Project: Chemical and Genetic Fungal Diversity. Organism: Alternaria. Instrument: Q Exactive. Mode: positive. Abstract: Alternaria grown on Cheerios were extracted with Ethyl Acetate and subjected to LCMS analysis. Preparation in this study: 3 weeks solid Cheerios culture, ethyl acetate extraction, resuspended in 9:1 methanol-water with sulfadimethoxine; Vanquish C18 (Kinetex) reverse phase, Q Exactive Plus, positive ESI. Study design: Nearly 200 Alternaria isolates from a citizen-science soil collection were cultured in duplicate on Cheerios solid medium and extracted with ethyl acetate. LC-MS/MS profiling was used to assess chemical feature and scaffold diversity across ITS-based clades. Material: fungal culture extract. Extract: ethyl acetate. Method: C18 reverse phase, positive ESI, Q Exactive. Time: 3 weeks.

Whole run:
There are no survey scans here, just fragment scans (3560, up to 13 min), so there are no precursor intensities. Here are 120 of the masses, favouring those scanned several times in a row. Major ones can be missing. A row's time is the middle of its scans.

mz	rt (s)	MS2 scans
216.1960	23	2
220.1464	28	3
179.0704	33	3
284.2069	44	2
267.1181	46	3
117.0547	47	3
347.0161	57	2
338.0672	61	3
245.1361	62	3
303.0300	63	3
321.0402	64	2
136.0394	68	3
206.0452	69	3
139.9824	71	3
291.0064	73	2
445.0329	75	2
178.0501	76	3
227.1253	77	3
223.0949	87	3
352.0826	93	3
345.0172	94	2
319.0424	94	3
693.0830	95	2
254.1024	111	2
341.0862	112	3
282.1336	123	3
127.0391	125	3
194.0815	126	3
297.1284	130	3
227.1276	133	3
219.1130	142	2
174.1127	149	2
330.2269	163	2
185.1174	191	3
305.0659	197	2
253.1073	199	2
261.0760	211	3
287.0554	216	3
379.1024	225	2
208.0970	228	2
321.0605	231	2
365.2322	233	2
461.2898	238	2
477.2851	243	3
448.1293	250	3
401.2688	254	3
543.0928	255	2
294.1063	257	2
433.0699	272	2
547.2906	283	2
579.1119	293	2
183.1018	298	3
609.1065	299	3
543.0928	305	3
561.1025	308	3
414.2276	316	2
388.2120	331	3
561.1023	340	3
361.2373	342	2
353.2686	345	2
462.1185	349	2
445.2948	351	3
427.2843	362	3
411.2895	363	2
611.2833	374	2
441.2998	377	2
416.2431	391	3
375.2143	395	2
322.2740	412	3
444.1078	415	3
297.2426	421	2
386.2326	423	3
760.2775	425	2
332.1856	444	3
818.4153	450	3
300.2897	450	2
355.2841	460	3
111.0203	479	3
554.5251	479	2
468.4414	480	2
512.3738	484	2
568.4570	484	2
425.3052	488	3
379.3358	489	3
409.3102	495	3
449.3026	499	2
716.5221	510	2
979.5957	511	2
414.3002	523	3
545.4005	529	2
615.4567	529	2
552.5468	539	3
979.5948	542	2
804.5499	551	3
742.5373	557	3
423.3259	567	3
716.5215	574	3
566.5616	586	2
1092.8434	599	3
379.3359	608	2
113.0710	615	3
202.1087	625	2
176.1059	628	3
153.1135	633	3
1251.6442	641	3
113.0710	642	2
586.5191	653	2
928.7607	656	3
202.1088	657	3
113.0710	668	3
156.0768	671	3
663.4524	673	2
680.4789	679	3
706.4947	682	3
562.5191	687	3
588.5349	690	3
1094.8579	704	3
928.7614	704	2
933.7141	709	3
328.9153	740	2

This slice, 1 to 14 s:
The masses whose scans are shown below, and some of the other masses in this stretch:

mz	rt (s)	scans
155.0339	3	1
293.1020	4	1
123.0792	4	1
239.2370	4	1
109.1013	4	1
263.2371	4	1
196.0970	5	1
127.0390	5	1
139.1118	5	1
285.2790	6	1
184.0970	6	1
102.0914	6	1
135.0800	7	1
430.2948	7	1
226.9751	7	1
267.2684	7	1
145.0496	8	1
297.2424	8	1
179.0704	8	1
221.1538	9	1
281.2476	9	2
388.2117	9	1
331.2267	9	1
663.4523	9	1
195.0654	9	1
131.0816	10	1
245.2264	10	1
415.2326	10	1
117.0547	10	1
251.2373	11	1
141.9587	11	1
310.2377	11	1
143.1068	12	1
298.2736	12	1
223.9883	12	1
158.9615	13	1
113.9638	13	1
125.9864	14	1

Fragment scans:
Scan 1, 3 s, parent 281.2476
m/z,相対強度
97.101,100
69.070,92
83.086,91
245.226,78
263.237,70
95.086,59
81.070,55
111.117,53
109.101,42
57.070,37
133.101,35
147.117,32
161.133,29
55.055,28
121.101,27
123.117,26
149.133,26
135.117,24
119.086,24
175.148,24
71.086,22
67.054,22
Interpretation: Composition C18H33O2+; not identified further. Confidence 1.00. Class: Fatty Acyls.
Peak formulas, by exact mass:
- 55.055 = C4H7+
- 57.070 = C4H9+
- 67.054 = C5H7+
- 69.070 = C5H9+
- 71.086 = C5H11+
- 81.070 = C6H9+
- 83.086 = C6H11+
- 95.086 = C7H11+
- 97.101 = C7H13+
- 109.101 = C8H13+
- 111.117 = C8H15+
- 119.086 = C9H11+
- 121.101 = C9H13+
- 123.117 = C9H15+
- 133.101 = C10H13+
- 135.117 = C10H15+
- 147.117 = C11H15+
- 149.133 = C11H17+
- 245.226 = C18H29+
- 263.237 = C18H31O+

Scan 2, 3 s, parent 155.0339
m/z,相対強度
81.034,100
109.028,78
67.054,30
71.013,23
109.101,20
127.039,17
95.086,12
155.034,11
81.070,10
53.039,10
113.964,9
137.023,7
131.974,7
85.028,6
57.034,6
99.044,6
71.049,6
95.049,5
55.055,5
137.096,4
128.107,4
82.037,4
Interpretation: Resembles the [M+H]+ spectrum of 2-(hydroxymethyl)benzoic acid (O=C(O)c1ccccc1CO, m/z 153.0546); the precursor differs by +O -CH2. Formula C7H6O4, [M+H]+. Treat the relationship as a lead only.
Peak formulas, by exact mass:
- 53.039 = C4H5+
- 55.055 = C4H7+
- 57.034 = C3H5O+
- 67.054 = C5H7+
- 71.013 = C3H3O2+
- 71.049 = C4H7O+
- 81.034 = C5H5O+
- 85.028 = C4H5O2+
- 99.044 = C5H7O2+
- 109.028 = C6H5O2+
- 127.039 = C6H7O3+
- 137.023 = C7H5O3+
- 155.034 = C7H7O4+ (precursor)

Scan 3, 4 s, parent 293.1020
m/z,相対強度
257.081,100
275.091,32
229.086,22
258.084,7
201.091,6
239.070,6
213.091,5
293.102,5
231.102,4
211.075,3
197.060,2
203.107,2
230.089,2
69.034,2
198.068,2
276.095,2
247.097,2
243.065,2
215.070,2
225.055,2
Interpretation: Altenuene, C15H16O6, [M+H]+, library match (level 2). SMILES COc1cc(O)c2c(c1)C1=CC(O)C(O)CC1(C)OC2=O. Class: Benzopyrans.
Peak formulas, by exact mass:
- 197.060 = C13H9O2+
- 201.091 = C13H13O2+
- 203.107 = C13H15O2+
- 211.075 = C14H11O2+
- 213.091 = C14H13O2+
- 215.070 = C13H11O3+
- 225.055 = C14H9O3+
- 229.086 = C14H13O3+
- 231.102 = C14H15O3+
- 239.070 = C15H11O3+
- 247.097 = C14H15O4+
- 257.081 = C15H13O4+
- 275.091 = C15H15O5+
- 293.102 = C15H17O6+ (precursor)

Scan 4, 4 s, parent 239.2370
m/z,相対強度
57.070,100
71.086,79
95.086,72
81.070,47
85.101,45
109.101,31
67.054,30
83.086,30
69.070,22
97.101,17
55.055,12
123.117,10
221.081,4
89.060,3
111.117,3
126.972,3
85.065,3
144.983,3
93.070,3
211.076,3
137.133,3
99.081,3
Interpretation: Composition C16H31O+; not identified further. Confidence 1.00. Class: Fatty Acyls.
Peak formulas, by exact mass:
- 55.055 = C4H7+
- 57.070 = C4H9+
- 67.054 = C5H7+
- 69.070 = C5H9+
- 71.086 = C5H11+
- 81.070 = C6H9+
- 83.086 = C6H11+
- 85.101 = C6H13+
- 95.086 = C7H11+
- 97.101 = C7H13+
- 109.101 = C8H13+
- 123.117 = C9H15+

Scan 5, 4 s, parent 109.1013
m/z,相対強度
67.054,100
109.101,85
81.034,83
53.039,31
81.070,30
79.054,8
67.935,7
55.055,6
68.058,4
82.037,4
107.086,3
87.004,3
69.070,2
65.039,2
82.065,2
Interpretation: Composition C8H13+; not identified further. Confidence 1.00.
Peak formulas, by exact mass:
- 53.039 = C4H5+
- 55.055 = C4H7+
- 67.054 = C5H7+
- 79.054 = C6H7+
- 81.070 = C6H9+
- 109.101 = C8H13+ (precursor)

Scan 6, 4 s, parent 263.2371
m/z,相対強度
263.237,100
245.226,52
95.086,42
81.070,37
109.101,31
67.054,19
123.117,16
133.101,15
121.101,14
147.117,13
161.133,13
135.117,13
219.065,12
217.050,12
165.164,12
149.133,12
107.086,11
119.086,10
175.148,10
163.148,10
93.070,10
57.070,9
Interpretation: Composition C18H31O+; not identified further. Confidence 1.00. Class: Fatty Acyls.
Peak formulas, by exact mass:
- 57.070 = C4H9+
- 67.054 = C5H7+
- 81.070 = C6H9+
- 93.070 = C7H9+
- 95.086 = C7H11+
- 107.086 = C8H11+
- 109.101 = C8H13+
- 119.086 = C9H11+
- 121.101 = C9H13+
- 123.117 = C9H15+
- 133.101 = C10H13+
- 135.117 = C10H15+
- 147.117 = C11H15+
- 149.133 = C11H17+
- 161.133 = C12H17+
- 163.148 = C12H19+
- 165.164 = C12H21+
- 175.148 = C13H19+
- 245.226 = C18H29+
- 263.237 = C18H31O+ (precursor)

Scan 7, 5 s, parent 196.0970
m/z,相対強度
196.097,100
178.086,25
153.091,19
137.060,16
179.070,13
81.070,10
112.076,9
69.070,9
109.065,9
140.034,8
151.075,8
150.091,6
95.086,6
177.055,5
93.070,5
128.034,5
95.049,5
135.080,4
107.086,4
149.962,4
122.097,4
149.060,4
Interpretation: Composition C10H14NO3+; not identified further. Confidence 1.00.
Peak formulas, by exact mass:
- 69.070 = C5H9+
- 81.070 = C6H9+
- 93.070 = C7H9+
- 95.049 = C6H7O+
- 95.086 = C7H11+
- 107.086 = C8H11+
- 109.065 = C7H9O+
- 112.076 = C6H10NO+
- 122.097 = C8H12N+
- 128.034 = C5H6NO3+
- 135.080 = C9H11O+
- 137.060 = C8H9O2+
- 140.034 = C6H6NO3+
- 149.060 = C9H9O2+
- 150.091 = C9H12NO+
- 151.075 = C9H11O2+
- 153.091 = C9H13O2+
- 178.086 = C10H12NO2+
- 179.070 = C10H11O3+
- 196.097 = C10H14NO3+ (precursor)

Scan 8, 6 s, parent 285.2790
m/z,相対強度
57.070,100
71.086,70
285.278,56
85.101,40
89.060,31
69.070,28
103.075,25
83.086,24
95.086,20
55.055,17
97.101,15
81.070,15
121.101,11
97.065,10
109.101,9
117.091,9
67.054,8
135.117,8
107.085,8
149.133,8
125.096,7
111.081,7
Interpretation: Tentatively the lipid FA 16:0 ethyl ester (C18H36O2, [M+H]+). Confidence 0.53.
Peak formulas, by exact mass:
- 55.055 = C4H7+
- 57.070 = C4H9+
- 67.054 = C5H7+
- 69.070 = C5H9+
- 71.086 = C5H11+
- 81.070 = C6H9+
- 83.086 = C6H11+
- 85.101 = C6H13+
- 95.086 = C7H11+
- 97.065 = C6H9O+
- 97.101 = C7H13+
- 103.075 = C5H11O2+
- 107.085 = C8H11+
- 109.101 = C8H13+
- 111.081 = C7H11O+
- 117.091 = C6H13O2+
- 121.101 = C9H13+
- 125.096 = C8H13O+
- 135.117 = C10H15+
- 149.133 = C11H17+
- 285.278 = C18H37O2+ (precursor)

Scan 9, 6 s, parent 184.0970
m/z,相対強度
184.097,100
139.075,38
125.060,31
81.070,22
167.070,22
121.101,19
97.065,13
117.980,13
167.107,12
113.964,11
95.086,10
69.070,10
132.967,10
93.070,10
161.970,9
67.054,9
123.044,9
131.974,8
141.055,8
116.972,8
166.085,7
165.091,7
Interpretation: Composition C9H14NO3+; not identified further. Confidence 1.00.
Peak formulas, by exact mass:
- 67.054 = C5H7+
- 69.070 = C5H9+
- 81.070 = C6H9+
- 93.070 = C7H9+
- 95.086 = C7H11+
- 97.065 = C6H9O+
- 123.044 = C7H7O2+
- 125.060 = C7H9O2+
- 139.075 = C8H11O2+
- 141.055 = C7H9O3+
- 167.070 = C9H11O3+
- 184.097 = C9H14NO3+ (precursor)

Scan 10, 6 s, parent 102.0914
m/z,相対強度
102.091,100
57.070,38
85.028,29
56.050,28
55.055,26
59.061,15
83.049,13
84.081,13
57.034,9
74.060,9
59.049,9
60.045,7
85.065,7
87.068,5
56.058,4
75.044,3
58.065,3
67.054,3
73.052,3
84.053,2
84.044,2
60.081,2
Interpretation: Composition C5H12NO+; not identified further. Confidence 1.00.
Peak formulas, by exact mass:
- 55.055 = C4H7+
- 56.050 = C3H6N+
- 57.034 = C3H5O+
- 57.070 = C4H9+
- 58.065 = C3H8N+
- 59.049 = C3H7O+
- 60.045 = C2H6NO+
- 60.081 = C3H10N+
- 67.054 = C5H7+
- 74.060 = C3H8NO+
- 84.081 = C5H10N+
- 85.065 = C5H9O+
- 102.091 = C5H12NO+ (precursor)

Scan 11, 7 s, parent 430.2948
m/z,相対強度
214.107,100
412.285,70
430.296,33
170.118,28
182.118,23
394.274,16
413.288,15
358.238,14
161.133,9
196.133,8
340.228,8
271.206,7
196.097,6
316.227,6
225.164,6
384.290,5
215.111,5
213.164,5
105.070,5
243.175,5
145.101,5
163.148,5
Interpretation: Level 2: C26H39NO4 | [M+H]+ | CCC(C)c1c(O)c(C(=O)C2C3C(C)CC(C)CC3C=CC2C2(C)OC2C)c(O)n1C.
Peak formulas, by exact mass:
- 105.070 = C8H9+
- 145.101 = C11H13+
- 161.133 = C12H17+
- 163.148 = C12H19+
- 170.118 = C9H16NO2+ (piece *c1c(O)c(C(C)CC)n(C)c1O)
- 182.118 = C10H16NO2+
- 196.097 = C10H14NO3+ (piece *C(=O)c1c(O)c(C(C)CC)n(C)c1O)
- 196.133 = C11H18NO2+
- 213.164 = C16H21+
- 214.107 = C10H16NO4+
- 225.164 = C17H21+
- 243.175 = C17H23O+
- 316.227 = C20H30NO2+
- 340.228 = C22H30NO2+
- 358.238 = C22H32NO3+ (piece *C1C=CC2CC(C)CC(C)C2C1C(=O)c1c(O)c(C(C)CC)n(C)c1O)
- 384.290 = C25H38NO2+
- 394.274 = C26H36NO2+
- 412.285 = C26H38NO3+
- 430.296 = C26H40NO4+ (precursor)

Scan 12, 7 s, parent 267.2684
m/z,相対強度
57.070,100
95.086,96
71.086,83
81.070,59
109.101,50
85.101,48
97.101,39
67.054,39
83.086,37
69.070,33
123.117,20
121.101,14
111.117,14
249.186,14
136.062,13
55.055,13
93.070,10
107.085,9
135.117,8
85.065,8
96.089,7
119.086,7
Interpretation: Comes out with scan 8, and the two masses fit one molecule, C18H36O2, as [M+H]+ there and [M+H-H2O]+ here. The ion is then C18H35O+.
Chance of each structure for C18H34O [M+H]+:
- octadec-1-yn-3-ol, C#CC(O)CCCCCCCCCCCCCCC: 5%
- octadec-1-en-5-one, C=CCCC(=O)CCCCCCCCCCCCC: 5%
- octadec-17-en-6-one, C=CCCCCCCCCCCC(=O)CCCCC: 4%
- something else: 86%
Peak formulas, by exact mass:
- 55.055 = C4H7+
- 57.070 = C4H9+
- 67.054 = C5H7+
- 69.070 = C5H9+
- 71.086 = C5H11+
- 81.070 = C6H9+
- 83.086 = C6H11+
- 85.065 = C5H9O+
- 85.101 = C6H13+
- 93.070 = C7H9+
- 95.086 = C7H11+
- 97.101 = C7H13+
- 107.085 = C8H11+
- 109.101 = C8H13+
- 111.117 = C8H15+
- 121.101 = C9H13+
- 123.117 = C9H15+
- 135.117 = C10H15+

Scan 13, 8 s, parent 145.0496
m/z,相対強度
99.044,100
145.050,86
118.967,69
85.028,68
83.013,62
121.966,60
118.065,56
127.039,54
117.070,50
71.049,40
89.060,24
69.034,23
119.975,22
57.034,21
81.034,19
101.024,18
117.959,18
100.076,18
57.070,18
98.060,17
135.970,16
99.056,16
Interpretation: Composition C6H9O4+; not identified further. Confidence 1.00.
Peak formulas, by exact mass:
- 57.034 = C3H5O+
- 57.070 = C4H9+
- 69.034 = C4H5O+
- 71.049 = C4H7O+
- 81.034 = C5H5O+
- 83.013 = C4H3O2+
- 85.028 = C4H5O2+
- 89.060 = C4H9O2+
- 99.044 = C5H7O2+
- 101.024 = C4H5O3+
- 127.039 = C6H7O3+
- 145.050 = C6H9O4+ (precursor)

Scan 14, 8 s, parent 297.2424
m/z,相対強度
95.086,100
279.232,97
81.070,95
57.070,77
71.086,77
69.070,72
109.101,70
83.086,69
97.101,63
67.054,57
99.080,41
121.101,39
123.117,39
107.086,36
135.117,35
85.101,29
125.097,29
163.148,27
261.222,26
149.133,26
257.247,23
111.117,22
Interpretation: Composition C18H33O3+; not identified further. Confidence 1.00.
Peak formulas, by exact mass:
- 57.070 = C4H9+
- 67.054 = C5H7+
- 69.070 = C5H9+
- 71.086 = C5H11+
- 81.070 = C6H9+
- 83.086 = C6H11+
- 85.101 = C6H13+
- 95.086 = C7H11+
- 97.101 = C7H13+
- 99.080 = C6H11O+
- 107.086 = C8H11+
- 109.101 = C8H13+
- 111.117 = C8H15+
- 121.101 = C9H13+
- 123.117 = C9H15+
- 125.097 = C8H13O+
- 135.117 = C10H15+
- 149.133 = C11H17+
- 163.148 = C12H19+
- 261.222 = C18H29O+
- 279.232 = C18H31O2+

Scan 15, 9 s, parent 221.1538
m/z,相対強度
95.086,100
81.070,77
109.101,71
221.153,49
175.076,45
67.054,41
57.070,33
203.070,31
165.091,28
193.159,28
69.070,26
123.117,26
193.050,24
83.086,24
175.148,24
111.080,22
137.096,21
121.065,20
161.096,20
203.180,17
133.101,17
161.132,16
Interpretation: Composition C14H21O2+; not identified further. Confidence 1.00.
Peak formulas, by exact mass:
- 57.070 = C4H9+
- 67.054 = C5H7+
- 69.070 = C5H9+
- 81.070 = C6H9+
- 83.086 = C6H11+
- 95.086 = C7H11+
- 109.101 = C8H13+
- 111.080 = C7H11O+
- 121.065 = C8H9O+
- 123.117 = C9H15+
- 133.101 = C10H13+
- 137.096 = C9H13O+
- 161.096 = C11H13O+
- 161.132 = C12H17+
- 165.091 = C10H13O2+
- 175.148 = C13H19+
- 193.159 = C13H21O+
- 221.153 = C14H21O2+ (precursor)

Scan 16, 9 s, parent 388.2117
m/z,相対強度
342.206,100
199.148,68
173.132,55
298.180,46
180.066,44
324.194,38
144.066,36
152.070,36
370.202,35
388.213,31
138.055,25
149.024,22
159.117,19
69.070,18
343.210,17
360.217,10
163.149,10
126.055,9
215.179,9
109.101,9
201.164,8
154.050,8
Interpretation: C22H30NO5+; most likely C22H29NO5 as [M+H]+. No structure assigned. Confidence 0.92.
Peak formulas, by exact mass:
- 69.070 = C5H9+
- 109.101 = C8H13+
- 126.055 = C6H8NO2+
- 138.055 = C7H8NO2+
- 144.066 = C6H10NO3+
- 149.024 = C8H5O3+
- 152.070 = C8H10NO2+
- 154.050 = C7H8NO3+
- 159.117 = C12H15+
- 163.149 = C12H19+
- 173.132 = C13H17+
- 180.066 = C9H10NO3+
- 199.148 = C15H19+
- 201.164 = C15H21+
- 215.179 = C16H23+
- 298.180 = C19H24NO2+
- 324.194 = C18H28O5+•
- 342.206 = C21H28NO3+
- 360.217 = C21H30NO4+
- 370.202 = C22H28NO4+
- 388.213 = C22H30NO5+ (precursor)

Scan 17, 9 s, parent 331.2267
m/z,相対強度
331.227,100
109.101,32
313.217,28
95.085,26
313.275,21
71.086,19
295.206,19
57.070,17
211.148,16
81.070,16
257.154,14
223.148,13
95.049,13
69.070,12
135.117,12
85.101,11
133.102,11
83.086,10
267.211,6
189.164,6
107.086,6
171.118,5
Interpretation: Composition C21H31O3+; not identified further. Confidence 1.00.
Peak formulas, by exact mass:
- 57.070 = C4H9+
- 69.070 = C5H9+
- 71.086 = C5H11+
- 81.070 = C6H9+
- 83.086 = C6H11+
- 85.101 = C6H13+
- 95.049 = C6H7O+
- 95.085 = C7H11+
- 107.086 = C8H11+
- 109.101 = C8H13+
- 133.102 = C10H13+
- 135.117 = C10H15+
- 171.118 = C13H15+
- 189.164 = C14H21+
- 211.148 = C16H19+
- 257.154 = C17H21O2+
- 267.211 = C20H27+
- 295.206 = C21H27O+
- 313.217 = C21H29O2+
- 331.227 = C21H31O3+ (precursor)

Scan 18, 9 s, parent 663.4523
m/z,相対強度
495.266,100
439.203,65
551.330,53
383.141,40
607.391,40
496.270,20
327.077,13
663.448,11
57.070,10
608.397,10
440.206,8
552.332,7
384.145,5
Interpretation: [M+H]+, C42H63O4P, CC(C)(C)c1ccc(OP(=O)(Oc2ccc(C(C)(C)C)cc2C(C)(C)C)Oc2ccc(C(C)(C)C)cc2C(C)(C)C)c(C(C)(C)C)c1, Tris(2,4-di-tert-butylphenyl)phosphate [level 2]. (Organic phosphoric acids and derivatives).
Peak formulas, by exact mass:
- 327.077 = C18H16O4P+
- 383.141 = C22H24O4P+
- 439.203 = C26H32O4P+
- 495.266 = C30H40O4P+
- 551.330 = C34H48O4P+
- 607.391 = C38H56O4P+
- 663.448 = C42H64O4P+ (precursor)

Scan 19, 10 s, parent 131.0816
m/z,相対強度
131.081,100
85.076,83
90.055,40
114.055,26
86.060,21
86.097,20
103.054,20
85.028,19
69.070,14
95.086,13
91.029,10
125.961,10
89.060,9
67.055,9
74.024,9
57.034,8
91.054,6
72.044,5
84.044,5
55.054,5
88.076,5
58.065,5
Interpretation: Composition C5H11N2O2+; not identified further. Confidence 1.00.
Peak formulas, by exact mass:
- 55.054 = C4H7+
- 57.034 = C3H5O+
- 58.065 = C3H8N+
- 72.044 = C3H6NO+
- 74.024 = C2H4NO2+
- 84.044 = C4H6NO+
- 85.028 = C4H5O2+
- 85.076 = C4H9N2+
- 86.060 = C4H8NO+
- 88.076 = C4H10NO+
- 89.060 = C4H9O2+
- 90.055 = C3H8NO2+
- 114.055 = C5H8NO2+
- 131.081 = C5H11N2O2+ (precursor)

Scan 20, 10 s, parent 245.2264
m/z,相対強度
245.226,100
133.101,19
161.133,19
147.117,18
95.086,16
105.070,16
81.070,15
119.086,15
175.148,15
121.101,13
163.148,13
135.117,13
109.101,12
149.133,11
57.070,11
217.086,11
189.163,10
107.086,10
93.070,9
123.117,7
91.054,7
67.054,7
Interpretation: Formula only (level 4): ion C18H29+; adduct uncertain.
Peak formulas, by exact mass:
- 57.070 = C4H9+
- 67.054 = C5H7+
- 81.070 = C6H9+
- 91.054 = C7H7+
- 93.070 = C7H9+
- 95.086 = C7H11+
- 105.070 = C8H9+
- 107.086 = C8H11+
- 109.101 = C8H13+
- 119.086 = C9H11+
- 121.101 = C9H13+
- 123.117 = C9H15+
- 133.101 = C10H13+
- 135.117 = C10H15+
- 147.117 = C11H15+
- 149.133 = C11H17+
- 161.133 = C12H17+
- 163.148 = C12H19+
- 175.148 = C13H19+
- 189.163 = C14H21+
- 245.226 = C18H29+ (precursor)

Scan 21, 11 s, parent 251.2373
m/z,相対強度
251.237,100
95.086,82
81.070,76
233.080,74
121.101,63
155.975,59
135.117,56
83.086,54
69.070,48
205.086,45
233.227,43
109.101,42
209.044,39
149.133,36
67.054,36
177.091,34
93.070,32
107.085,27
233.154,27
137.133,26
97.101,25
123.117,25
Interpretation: Composition C17H31O+; not identified further. Confidence 1.00.
Peak formulas, by exact mass:
- 67.054 = C5H7+
- 69.070 = C5H9+
- 81.070 = C6H9+
- 83.086 = C6H11+
- 93.070 = C7H9+
- 95.086 = C7H11+
- 97.101 = C7H13+
- 107.085 = C8H11+
- 109.101 = C8H13+
- 121.101 = C9H13+
- 123.117 = C9H15+
- 135.117 = C10H15+
- 137.133 = C10H17+
- 149.133 = C11H17+
- 233.227 = C17H29+
- 251.237 = C17H31O+ (precursor)

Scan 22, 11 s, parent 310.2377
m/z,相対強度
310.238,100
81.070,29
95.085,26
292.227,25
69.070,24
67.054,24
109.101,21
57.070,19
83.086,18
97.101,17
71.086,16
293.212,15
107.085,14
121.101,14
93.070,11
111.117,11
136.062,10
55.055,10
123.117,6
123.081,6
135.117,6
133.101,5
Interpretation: Composition C18H32NO3+; not identified further. Confidence 1.00.
Peak formulas, by exact mass:
- 55.055 = C4H7+
- 57.070 = C4H9+
- 67.054 = C5H7+
- 69.070 = C5H9+
- 71.086 = C5H11+
- 81.070 = C6H9+
- 83.086 = C6H11+
- 93.070 = C7H9+
- 95.085 = C7H11+
- 97.101 = C7H13+
- 107.085 = C8H11+
- 109.101 = C8H13+
- 111.117 = C8H15+
- 121.101 = C9H13+
- 123.081 = C8H11O+
- 123.117 = C9H15+
- 133.101 = C10H13+
- 135.117 = C10H15+
- 292.227 = C18H30NO2+
- 293.212 = C18H29O3+
- 310.238 = C18H32NO3+ (precursor)

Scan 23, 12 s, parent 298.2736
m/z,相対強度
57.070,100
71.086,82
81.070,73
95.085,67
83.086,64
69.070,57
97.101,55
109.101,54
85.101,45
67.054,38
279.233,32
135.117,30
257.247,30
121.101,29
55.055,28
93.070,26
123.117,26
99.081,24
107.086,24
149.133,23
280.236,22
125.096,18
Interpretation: Composition C18H36NO2+; not identified further. Confidence 1.00.
Peak formulas, by exact mass:
- 55.055 = C4H7+
- 57.070 = C4H9+
- 67.054 = C5H7+
- 69.070 = C5H9+
- 71.086 = C5H11+
- 81.070 = C6H9+
- 83.086 = C6H11+
- 85.101 = C6H13+
- 93.070 = C7H9+
- 95.085 = C7H11+
- 97.101 = C7H13+
- 99.081 = C6H11O+
- 107.086 = C8H11+
- 109.101 = C8H13+
- 121.101 = C9H13+
- 123.117 = C9H15+
- 125.096 = C8H13O+
- 135.117 = C10H15+
- 149.133 = C11H17+
- 257.247 = C16H33O2+

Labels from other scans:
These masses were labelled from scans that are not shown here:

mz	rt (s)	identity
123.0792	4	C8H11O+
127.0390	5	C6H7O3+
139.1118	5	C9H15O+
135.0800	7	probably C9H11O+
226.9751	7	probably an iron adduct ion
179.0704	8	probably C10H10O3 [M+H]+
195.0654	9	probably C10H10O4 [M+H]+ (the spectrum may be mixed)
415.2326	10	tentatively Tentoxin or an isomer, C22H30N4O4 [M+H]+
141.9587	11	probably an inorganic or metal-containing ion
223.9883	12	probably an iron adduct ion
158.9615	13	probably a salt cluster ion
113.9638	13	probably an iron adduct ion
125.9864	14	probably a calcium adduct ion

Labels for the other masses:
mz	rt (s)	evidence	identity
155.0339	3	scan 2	probably C7H6O4 [M+H]+
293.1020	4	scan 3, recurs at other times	putatively Altenuene, C15H16O6 [M+H]+ (perhaps background, or a peak's tail)
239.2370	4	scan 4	C16H31O+
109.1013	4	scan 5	C8H13+
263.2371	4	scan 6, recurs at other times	C18H31O+ (perhaps background, or a peak's tail)
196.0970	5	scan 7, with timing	probably [M+NH4]+ of the molecule that gives 179.0704 (C10H10O3)
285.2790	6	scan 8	tentatively FA 16:0 ethyl ester, C18H36O2 [M+H]+
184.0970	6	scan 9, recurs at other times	C9H14NO3+ (perhaps background, or a peak's tail)
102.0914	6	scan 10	C5H12NO+
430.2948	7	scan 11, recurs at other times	putatively CCC(C)c1c(O)c(C(=O)C2C3C(C)CC(C)CC3C=CC2C2(C)OC2C)c(O)n1C, C26H39NO4 [M+H]+ (perhaps background, or a peak's tail)
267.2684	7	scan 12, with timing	probably [M+H-H2O]+ of the molecule that gives 285.2790 (tentatively FA 16:0 ethyl ester)
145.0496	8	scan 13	C6H9O4+
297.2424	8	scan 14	C18H33O3+
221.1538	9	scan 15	C14H21O2+
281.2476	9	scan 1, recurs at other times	C18H33O2+ (perhaps background, or a peak's tail)
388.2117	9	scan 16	probably C22H29NO5 [M+H]+
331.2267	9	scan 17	C21H31O3+
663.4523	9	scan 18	putatively Tris(2,4-di-tert-butylphenyl)phosphate, C42H63O4P [M+H]+, usually a lab contaminant
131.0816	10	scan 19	C5H11N2O2+
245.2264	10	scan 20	C18H29+
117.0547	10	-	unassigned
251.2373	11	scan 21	C17H31O+
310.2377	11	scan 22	C18H32NO3+
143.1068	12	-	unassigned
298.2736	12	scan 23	C18H36NO2+

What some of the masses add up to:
- At 6 s, 2 masses probably come from one molecule, tentatively FA 16:0 ethyl ester (C18H36O2): 285.2790 [M+H]+ and 267.2684 [M+H-H2O]+.
- At 8 s, 2 masses probably come from one molecule, C10H10O3: 179.0704 [M+H]+ and 196.0970 [M+NH4]+.